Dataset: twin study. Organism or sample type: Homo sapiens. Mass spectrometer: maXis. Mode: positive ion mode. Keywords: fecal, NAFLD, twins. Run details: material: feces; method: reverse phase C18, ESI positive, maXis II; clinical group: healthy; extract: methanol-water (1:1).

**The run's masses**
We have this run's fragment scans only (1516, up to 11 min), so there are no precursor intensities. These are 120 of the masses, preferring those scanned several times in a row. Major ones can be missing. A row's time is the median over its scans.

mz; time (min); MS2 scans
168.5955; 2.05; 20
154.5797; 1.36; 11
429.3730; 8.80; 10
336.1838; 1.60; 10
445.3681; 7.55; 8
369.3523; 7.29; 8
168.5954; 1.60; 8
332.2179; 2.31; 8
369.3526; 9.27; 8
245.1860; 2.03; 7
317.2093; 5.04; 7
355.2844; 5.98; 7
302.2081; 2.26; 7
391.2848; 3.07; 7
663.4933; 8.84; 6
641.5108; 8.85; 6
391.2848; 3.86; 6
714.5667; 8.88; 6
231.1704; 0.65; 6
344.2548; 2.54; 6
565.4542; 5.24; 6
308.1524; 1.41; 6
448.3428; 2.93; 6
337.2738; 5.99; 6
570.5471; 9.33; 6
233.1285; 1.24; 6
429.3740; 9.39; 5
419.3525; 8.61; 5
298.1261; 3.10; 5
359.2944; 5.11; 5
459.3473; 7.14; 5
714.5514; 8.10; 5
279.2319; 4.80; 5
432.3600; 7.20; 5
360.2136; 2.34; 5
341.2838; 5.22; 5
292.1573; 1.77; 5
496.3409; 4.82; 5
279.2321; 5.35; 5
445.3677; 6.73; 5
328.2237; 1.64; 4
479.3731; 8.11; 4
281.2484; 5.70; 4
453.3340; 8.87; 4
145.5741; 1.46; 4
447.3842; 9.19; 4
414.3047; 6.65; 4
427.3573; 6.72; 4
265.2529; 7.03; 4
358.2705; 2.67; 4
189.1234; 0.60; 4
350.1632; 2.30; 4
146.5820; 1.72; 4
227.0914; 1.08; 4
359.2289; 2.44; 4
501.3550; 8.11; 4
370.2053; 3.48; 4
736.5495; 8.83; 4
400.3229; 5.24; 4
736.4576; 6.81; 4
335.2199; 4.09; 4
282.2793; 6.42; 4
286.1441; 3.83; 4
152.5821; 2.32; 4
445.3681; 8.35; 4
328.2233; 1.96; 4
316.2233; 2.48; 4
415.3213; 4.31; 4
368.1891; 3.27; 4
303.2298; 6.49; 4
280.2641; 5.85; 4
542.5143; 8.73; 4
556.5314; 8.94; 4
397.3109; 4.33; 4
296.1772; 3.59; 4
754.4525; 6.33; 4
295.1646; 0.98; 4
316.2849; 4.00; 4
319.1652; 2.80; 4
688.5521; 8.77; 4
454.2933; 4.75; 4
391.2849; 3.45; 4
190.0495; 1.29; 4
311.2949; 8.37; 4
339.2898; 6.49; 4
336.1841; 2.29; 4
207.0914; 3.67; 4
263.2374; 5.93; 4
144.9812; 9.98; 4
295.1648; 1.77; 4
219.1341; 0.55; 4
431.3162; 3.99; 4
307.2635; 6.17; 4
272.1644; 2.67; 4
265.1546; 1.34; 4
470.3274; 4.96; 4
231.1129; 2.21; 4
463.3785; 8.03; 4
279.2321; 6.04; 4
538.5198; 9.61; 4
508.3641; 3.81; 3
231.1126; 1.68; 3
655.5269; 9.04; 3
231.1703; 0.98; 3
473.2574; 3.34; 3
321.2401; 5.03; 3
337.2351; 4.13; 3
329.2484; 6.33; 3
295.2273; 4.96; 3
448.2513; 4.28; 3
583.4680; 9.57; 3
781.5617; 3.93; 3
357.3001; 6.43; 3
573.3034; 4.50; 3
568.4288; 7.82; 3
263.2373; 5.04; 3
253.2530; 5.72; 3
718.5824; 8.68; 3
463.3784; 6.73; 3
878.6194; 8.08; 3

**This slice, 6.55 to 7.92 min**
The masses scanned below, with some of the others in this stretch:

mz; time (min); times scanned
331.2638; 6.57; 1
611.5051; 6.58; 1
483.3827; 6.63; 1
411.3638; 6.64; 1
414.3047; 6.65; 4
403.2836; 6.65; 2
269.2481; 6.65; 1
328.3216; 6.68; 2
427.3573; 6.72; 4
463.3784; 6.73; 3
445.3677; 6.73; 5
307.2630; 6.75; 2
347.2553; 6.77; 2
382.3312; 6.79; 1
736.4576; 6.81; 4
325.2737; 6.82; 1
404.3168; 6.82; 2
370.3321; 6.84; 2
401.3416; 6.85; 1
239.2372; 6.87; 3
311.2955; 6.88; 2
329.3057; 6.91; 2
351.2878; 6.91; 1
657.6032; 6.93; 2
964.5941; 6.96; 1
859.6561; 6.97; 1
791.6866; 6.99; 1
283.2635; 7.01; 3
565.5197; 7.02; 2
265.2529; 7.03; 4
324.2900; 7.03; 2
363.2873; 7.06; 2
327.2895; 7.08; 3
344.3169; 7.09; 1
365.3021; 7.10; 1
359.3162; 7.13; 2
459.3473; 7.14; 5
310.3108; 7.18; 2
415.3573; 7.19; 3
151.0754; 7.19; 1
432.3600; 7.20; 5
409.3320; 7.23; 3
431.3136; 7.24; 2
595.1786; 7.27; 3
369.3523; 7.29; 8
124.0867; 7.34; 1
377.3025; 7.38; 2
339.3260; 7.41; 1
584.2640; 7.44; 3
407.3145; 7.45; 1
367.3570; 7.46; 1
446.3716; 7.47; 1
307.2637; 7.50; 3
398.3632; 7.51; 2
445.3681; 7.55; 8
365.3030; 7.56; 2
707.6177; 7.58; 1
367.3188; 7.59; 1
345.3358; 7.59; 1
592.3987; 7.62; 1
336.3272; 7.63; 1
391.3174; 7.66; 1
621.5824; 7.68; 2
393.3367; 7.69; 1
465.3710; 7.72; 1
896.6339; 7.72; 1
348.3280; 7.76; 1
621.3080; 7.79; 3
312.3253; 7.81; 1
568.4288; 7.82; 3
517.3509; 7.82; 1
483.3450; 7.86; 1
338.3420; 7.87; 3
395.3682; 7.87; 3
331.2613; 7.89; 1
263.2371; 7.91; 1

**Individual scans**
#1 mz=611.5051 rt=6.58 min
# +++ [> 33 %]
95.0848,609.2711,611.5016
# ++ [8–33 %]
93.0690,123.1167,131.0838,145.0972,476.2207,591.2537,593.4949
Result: By mass alone: 145.0972 C6H13N2O2+, 123.1167 C9H15+, 95.0848 C7H11+, 93.0690 C7H9+. No formula scored well. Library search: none.

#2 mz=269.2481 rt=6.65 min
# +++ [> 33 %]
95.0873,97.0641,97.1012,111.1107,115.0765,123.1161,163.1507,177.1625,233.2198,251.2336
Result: Tentative composition C17H33O2+. Some main peaks are unassigned, so the spectrum may be mixed.

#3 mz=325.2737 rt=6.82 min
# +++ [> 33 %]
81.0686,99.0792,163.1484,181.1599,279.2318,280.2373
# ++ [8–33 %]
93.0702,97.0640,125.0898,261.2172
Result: Tentative composition C20H37O3+.

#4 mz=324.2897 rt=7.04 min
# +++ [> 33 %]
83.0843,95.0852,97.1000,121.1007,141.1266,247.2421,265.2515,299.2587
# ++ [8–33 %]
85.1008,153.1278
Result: Tentative composition C20H38NO2+.
Assigned peaks:
- 83.0843 C6H11+
- 85.1008 C6H13+
- 95.0852 C7H11+
- 97.1000 C7H13+
- 121.1007 C9H13+
- 141.1266 C9H17O+ loss of C11H21NO
- 153.1278 C10H17O+ loss of C10H21NO
- 247.2421 C18H31+ loss of C2H7NO2
- 265.2515 C18H33O+ loss of C2H5NO

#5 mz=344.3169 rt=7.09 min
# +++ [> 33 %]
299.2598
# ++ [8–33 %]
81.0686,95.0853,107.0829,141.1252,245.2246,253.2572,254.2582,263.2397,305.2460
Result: Ion formula C20H42NO3+; adduct and structure open. This scan alone may not settle the call.

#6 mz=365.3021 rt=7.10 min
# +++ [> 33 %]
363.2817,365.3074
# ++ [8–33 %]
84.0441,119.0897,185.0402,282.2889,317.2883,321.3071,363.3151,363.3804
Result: By mass alone: 84.0441 C4H6NO+. Commonly read as 84.0441 (glutamate or glutamine fragment), though other structures fit. No formula scored well. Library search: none.

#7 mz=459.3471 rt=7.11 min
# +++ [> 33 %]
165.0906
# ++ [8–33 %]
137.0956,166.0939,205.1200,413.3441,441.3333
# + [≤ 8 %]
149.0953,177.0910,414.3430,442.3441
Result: Ion C29H47O4+, likely [M+H]+ of C29H46O4; structure open. Class: Prenol lipids.
Assigned peaks:
- 137.0956 C9H13O+
- 149.0953 C10H13O+
- 165.0906 C10H13O2+
- 177.0910 C11H13O2+
- 441.3333 C29H45O3+ loss of H2O

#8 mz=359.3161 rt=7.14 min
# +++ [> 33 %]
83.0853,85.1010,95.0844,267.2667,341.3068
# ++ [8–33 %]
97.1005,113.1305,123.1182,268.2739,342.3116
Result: Ion formula C21H43O4+; adduct and structure open.

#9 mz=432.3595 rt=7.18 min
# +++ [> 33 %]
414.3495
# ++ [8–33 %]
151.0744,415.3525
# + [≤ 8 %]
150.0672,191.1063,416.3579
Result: Candidate ion formulas, none certain: C24H51NO3P+ 0.21. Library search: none.

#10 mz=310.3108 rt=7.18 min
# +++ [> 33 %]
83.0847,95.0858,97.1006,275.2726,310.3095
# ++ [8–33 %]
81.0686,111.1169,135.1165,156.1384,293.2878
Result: A weak lead: FA 20:1 amide, C20H39NO, [M+H]+.
Assigned peaks:
- 81.0686 C6H9+
- 83.0847 C6H11+
- 95.0858 C7H11+
- 97.1006 C7H13+
- 111.1169 C8H15+ loss of C12H25NO
- 135.1165 C10H15+
- 156.1384 C9H18NO+ loss of C11H22
- 275.2726 C20H35+ loss of H2O + NH3
- 310.3095 precursor

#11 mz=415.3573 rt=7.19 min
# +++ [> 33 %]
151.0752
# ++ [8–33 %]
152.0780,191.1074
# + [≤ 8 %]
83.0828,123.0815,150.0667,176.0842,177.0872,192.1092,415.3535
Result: Tentative composition C28H47O2+. This scan alone may not settle the call.
Ranked candidates for C28H46O2 [M+H]+:
- dehydro-gamma-tocopherol, Cc1c(O)cc2c(c1C)OC(C)(CCCC(C)CCCC(C)CCCC(C)C)C=C2 (0.10)
- CC(=CCCC1(C)CCc2cc(O)c(C)c(C)c2O1)CCCC(C)CCCC(C)C (0.06)
- CC(C)=CCCC(C)CCCC(C)CCCC1(C)CCc2cc(O)c(C)c(C)c2O1 (0.06)
- CC(=CCCC(C)CCCC1(C)CCc2c(C)c(O)cc(C)c2O1)CCCC(C)C (0.04)
- CC(=CCCC(C)CCCC1(C)CCc2cc(O)c(C)c(C)c2O1)CCCC(C)C (0.04)
- something else (0.70)
Assigned peaks:
- 151.0752 C9H11O2+

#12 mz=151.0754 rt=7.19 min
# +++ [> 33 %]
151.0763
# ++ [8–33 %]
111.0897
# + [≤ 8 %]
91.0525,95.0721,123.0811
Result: Ion C9H11O2+, likely [M+H]+ of C9H10O2; structure open.

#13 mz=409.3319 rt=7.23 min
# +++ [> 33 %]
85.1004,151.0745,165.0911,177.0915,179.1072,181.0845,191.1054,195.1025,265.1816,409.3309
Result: By mass alone: 165.0911 C10H13O2+, 85.1004 C6H13+. No formula scored well. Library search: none.

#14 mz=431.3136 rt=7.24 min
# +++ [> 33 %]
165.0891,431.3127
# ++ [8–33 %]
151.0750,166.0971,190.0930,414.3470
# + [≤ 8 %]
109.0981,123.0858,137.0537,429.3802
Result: Tentative composition C27H43O4+. The call may need more than this one scan.

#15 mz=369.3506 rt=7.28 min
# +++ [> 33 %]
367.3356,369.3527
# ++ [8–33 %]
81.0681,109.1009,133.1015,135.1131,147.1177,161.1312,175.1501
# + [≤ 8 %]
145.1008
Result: By mass alone: 145.1008 C11H13+, 109.1009 C8H13+. Candidate ion formulas, none certain: C27H45+ 0.15. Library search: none.

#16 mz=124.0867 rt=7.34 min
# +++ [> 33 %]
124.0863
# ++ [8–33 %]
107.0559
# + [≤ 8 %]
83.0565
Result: Ion formula C6H10N3+; adduct and structure open. This scan alone may not settle the call.

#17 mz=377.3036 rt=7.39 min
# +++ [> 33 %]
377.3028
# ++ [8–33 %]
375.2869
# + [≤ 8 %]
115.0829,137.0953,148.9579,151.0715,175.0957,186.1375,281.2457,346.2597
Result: Mass differences fit CH5N to 346.2597. By mass alone: 137.0953 C9H13O+. No formula scored well. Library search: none.

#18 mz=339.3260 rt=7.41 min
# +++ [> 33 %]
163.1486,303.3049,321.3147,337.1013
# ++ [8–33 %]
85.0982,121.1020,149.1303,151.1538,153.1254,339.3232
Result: A weak lead: FA 22:1, C22H42O2, [M+H]+.

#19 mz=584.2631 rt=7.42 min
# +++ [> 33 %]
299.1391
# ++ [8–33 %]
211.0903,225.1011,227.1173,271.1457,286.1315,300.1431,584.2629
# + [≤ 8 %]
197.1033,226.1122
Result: Tentative composition C30H39ClN5O5+. This scan alone may not settle the call.
Assigned peaks:
- 197.1033 C8H13N4O2+
- 225.1011 C14H13N2O+
- 227.1173 C14H15N2O+
- 271.1457 C15H24ClO2+
- 286.1315 C13H21ClN3O2+
- 584.2629 precursor

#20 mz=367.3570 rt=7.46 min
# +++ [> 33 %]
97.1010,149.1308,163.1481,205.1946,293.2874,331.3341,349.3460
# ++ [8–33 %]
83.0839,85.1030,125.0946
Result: Ion formula C24H47O2+; adduct and structure open.

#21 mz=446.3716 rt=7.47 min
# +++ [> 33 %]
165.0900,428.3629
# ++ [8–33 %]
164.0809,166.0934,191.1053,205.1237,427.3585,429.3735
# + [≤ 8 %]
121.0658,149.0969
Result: Tentative composition C29H49O3+. What was isolated is the M+1 isotope of that ion.

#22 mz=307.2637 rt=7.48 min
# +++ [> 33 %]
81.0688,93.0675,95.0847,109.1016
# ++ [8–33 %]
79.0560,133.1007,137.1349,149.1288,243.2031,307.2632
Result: Ion formula C20H35O2+; adduct and structure open.

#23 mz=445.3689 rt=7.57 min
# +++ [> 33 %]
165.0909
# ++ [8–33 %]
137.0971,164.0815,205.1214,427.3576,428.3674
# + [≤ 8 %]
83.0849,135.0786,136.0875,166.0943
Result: Ion C29H49O3+, likely [M+H]+ of C29H48O3; structure open. Class: Prenol lipids.
Ranked candidates for C29H48O3 [M+H]+:
- Cc1c(C)c2c(c(C)c1O)CC(=O)C(C)(CCCC(C)CCCC(C)CCCC(C)C)O2 (0.17)
- Cc1c(C)c2c(c(C)c1O)CCC(C)(CCCC(C)CCCC(C)CCCC1(C)CO1)O2 (in silico) (0.06)
- something else (0.77)
Assigned peaks:
- 83.0849 C6H11+
- 165.0909 C10H13O2+
- 205.1214 C13H17O2+

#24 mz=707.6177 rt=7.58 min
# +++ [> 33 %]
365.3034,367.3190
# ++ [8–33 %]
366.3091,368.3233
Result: Tentative composition C42H84NaO6+.
Assigned peaks:
- 365.3034 C23H41O3+
- 367.3190 C23H43O3+

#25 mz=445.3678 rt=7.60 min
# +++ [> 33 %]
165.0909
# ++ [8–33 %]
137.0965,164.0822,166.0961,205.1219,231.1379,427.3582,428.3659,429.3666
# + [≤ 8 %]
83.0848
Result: Ion C29H49O3+, likely [M+H]+ of C29H48O3; structure open. Class: Prenol lipids.
Ranked candidates for C29H48O3 [M+H]+:
- Cc1c(C)c2c(c(C)c1O)CC(=O)C(C)(CCCC(C)CCCC(C)CCCC(C)C)O2 (0.17)
- Cc1c(C)c2c(c(C)c1O)CCC(C)(CCCC(C)CCCC(C)CCCC1(C)CO1)O2 (in silico) (0.06)
- something else (0.77)
Assigned peaks:
- 83.0848 C6H11+
- 137.0965 C9H13O+
- 165.0909 C10H13O2+
- 205.1219 C13H17O2+
- 231.1379 C15H19O2+

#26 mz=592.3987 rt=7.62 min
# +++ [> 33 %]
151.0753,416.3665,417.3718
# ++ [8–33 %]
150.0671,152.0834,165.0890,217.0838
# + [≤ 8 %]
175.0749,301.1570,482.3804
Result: Mass differences fit C6H8O6 to 416.3665. By mass alone: 151.0753 C9H11O2+. No formula scored well. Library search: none.

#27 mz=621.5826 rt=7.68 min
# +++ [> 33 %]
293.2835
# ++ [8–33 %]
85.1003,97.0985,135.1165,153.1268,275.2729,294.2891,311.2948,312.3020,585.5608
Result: Tentative composition C40H77O4+.
Assigned peaks:
- 85.1003 C6H13+
- 135.1165 C10H15+
- 153.1268 C10H17O+
- 275.2729 C20H35+
- 293.2835 C20H37O+
- 585.5608 C40H73O2+ loss of 2 H2O

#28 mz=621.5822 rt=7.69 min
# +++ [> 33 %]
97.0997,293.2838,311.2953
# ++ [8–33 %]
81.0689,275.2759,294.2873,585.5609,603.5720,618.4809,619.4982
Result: Tentative composition C40H77O4+.

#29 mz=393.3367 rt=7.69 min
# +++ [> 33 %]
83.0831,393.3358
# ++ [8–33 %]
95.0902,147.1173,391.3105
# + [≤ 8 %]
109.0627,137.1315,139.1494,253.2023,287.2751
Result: By mass alone: 137.1315 C10H17+. No formula scored well. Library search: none.

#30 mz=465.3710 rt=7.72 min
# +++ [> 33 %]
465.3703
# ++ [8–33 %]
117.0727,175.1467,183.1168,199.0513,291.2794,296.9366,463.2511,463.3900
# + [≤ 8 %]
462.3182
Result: Tentative composition C30H50NaO2+.

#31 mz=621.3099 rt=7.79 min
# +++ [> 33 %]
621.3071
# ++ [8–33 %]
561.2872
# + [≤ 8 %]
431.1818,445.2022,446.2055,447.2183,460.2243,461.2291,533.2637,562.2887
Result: Tentative composition C37H41N4O5+. This scan alone may not settle the call.
Ranked candidates for C37H40N4O5 [M+H]+:
- C=Cc1c(C)c2cc3nc(c4c5[nH]c(cc6nc(cc1[nH]2)C(C)=C6CC)c(C)c5C(=C)C4(O)C(=O)OC)C(CCC(=O)OCC)C3 (0.24)
- something else (0.76)
Assigned peaks:
- 431.1818 C25H25N3O4+•
- 446.2055 C26H28N3O4+ loss of C11H13NO
- 447.2183 C31H29NO2+•
- 533.2637 C34H35N3O3+•
- 621.3071 precursor

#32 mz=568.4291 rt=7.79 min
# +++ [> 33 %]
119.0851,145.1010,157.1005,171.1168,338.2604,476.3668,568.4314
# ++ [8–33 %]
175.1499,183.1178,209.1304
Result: By mass alone: 171.1168 C13H15+, 157.1005 C12H13+, 145.1010 C11H13+, 119.0851 C9H11+. No formula scored well. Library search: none.

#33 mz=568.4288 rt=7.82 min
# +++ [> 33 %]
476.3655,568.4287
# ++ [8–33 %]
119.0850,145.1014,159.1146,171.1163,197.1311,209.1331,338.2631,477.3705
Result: By mass alone: 171.1163 C13H15+, 119.0850 C9H11+. No formula scored well. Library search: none.

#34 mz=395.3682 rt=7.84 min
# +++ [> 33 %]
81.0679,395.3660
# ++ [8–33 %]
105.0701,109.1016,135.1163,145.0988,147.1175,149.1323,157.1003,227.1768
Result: By mass alone: 157.1003 C12H13+, 149.1323 C11H17+, 135.1163 C10H15+, 105.0701 C8H9+. No formula scored well. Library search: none.

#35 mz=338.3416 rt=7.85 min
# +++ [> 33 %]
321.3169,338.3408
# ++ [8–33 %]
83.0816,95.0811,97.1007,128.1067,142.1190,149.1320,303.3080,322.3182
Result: Ion formula C22H44NO+; adduct and structure open.

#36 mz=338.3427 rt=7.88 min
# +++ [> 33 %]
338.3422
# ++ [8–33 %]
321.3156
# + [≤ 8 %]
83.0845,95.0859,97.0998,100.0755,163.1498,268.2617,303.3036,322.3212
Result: Ion formula C22H44NO+; adduct and structure open.

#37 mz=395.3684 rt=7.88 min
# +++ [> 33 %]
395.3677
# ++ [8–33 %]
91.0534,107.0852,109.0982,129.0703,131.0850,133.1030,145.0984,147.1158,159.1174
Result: By mass alone: 147.1158 C11H15+, 131.0850 C10H11+, 107.0852 C8H11+, 91.0534 C7H7+. Commonly read as 91.0534 (benzyl or tropylium), though other structures fit. No formula scored well. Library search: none.

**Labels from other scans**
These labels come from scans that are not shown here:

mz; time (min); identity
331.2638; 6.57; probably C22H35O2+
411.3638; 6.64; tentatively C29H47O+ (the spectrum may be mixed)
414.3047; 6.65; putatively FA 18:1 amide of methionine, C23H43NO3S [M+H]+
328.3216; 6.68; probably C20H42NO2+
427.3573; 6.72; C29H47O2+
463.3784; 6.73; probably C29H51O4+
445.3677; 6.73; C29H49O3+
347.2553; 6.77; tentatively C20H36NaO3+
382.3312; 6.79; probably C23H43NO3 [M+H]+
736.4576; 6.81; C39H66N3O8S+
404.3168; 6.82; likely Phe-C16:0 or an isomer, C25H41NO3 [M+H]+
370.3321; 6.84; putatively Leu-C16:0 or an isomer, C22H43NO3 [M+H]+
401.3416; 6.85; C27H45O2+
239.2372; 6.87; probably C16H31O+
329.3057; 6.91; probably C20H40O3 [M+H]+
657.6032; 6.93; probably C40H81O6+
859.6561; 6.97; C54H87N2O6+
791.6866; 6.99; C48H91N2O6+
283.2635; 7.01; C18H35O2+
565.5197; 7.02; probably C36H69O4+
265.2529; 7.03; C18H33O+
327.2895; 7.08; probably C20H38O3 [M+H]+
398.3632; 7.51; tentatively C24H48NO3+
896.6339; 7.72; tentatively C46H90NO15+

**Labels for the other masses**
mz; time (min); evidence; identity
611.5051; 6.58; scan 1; unknown
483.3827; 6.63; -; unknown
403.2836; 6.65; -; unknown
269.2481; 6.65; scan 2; tentatively C17H33O2+ (the spectrum may be mixed)
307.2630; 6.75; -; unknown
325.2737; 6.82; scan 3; tentatively C20H37O3+
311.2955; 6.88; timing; probably [M+H-H2O]+ of the molecule that gives 329.3057 (C20H40O3)
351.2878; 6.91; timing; probably [M+Na]+ of the molecule that gives 329.3057 (C20H40O3)
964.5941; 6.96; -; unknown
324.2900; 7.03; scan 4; tentatively C20H38NO2+
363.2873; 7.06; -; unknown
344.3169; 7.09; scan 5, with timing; probably [M+NH4]+ of the molecule that gives 327.2895 (C20H38O3)
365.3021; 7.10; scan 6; unknown
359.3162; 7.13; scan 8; probably C21H43O4+
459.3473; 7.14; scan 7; probably C29H46O4 [M+H]+
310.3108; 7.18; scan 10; tentatively FA 20:1 amide, C20H39NO [M+H]+
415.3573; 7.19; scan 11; tentatively C28H47O2+
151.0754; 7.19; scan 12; probably C9H10O2 [M+H]+
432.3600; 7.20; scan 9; unknown
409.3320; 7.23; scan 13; unknown
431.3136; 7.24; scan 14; tentatively C27H43O4+
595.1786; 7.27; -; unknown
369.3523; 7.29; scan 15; unknown
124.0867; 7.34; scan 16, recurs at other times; probably C6H10N3+ (perhaps background, or a peak's tail)
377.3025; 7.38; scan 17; unknown
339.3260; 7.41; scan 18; tentatively FA 22:1, C22H42O2 [M+H]+
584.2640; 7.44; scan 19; tentatively C30H39ClN5O5+
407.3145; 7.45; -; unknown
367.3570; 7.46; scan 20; probably C24H47O2+
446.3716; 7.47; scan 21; perhaps an isotope peak of C29H49O3+
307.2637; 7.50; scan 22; probably C20H35O2+
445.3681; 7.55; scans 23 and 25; probably C29H48O3 [M+H]+
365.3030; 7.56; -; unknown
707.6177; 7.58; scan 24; tentatively C42H84NaO6+
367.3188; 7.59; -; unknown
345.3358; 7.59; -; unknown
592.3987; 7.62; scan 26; unknown
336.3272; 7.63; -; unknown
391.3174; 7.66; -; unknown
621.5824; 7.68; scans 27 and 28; tentatively C40H77O4+
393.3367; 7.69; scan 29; unknown
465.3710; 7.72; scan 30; tentatively C30H50NaO2+
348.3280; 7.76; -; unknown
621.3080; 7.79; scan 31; tentatively C37H41N4O5+
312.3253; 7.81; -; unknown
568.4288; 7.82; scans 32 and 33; unknown
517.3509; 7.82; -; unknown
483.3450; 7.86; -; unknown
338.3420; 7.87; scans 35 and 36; probably C22H44NO+
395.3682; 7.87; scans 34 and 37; unknown
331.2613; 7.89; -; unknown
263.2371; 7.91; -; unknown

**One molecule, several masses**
- At 6.91 min, 3 masses probably come from one molecule, C20H40O3: 329.3057 [M+H]+, 351.2878 [M+Na]+ and 311.2955 [M+H-H2O]+.
- At 7.08 min, 2 masses probably come from one molecule, C20H38O3: 327.2895 [M+H]+ and 344.3169 [M+NH4]+.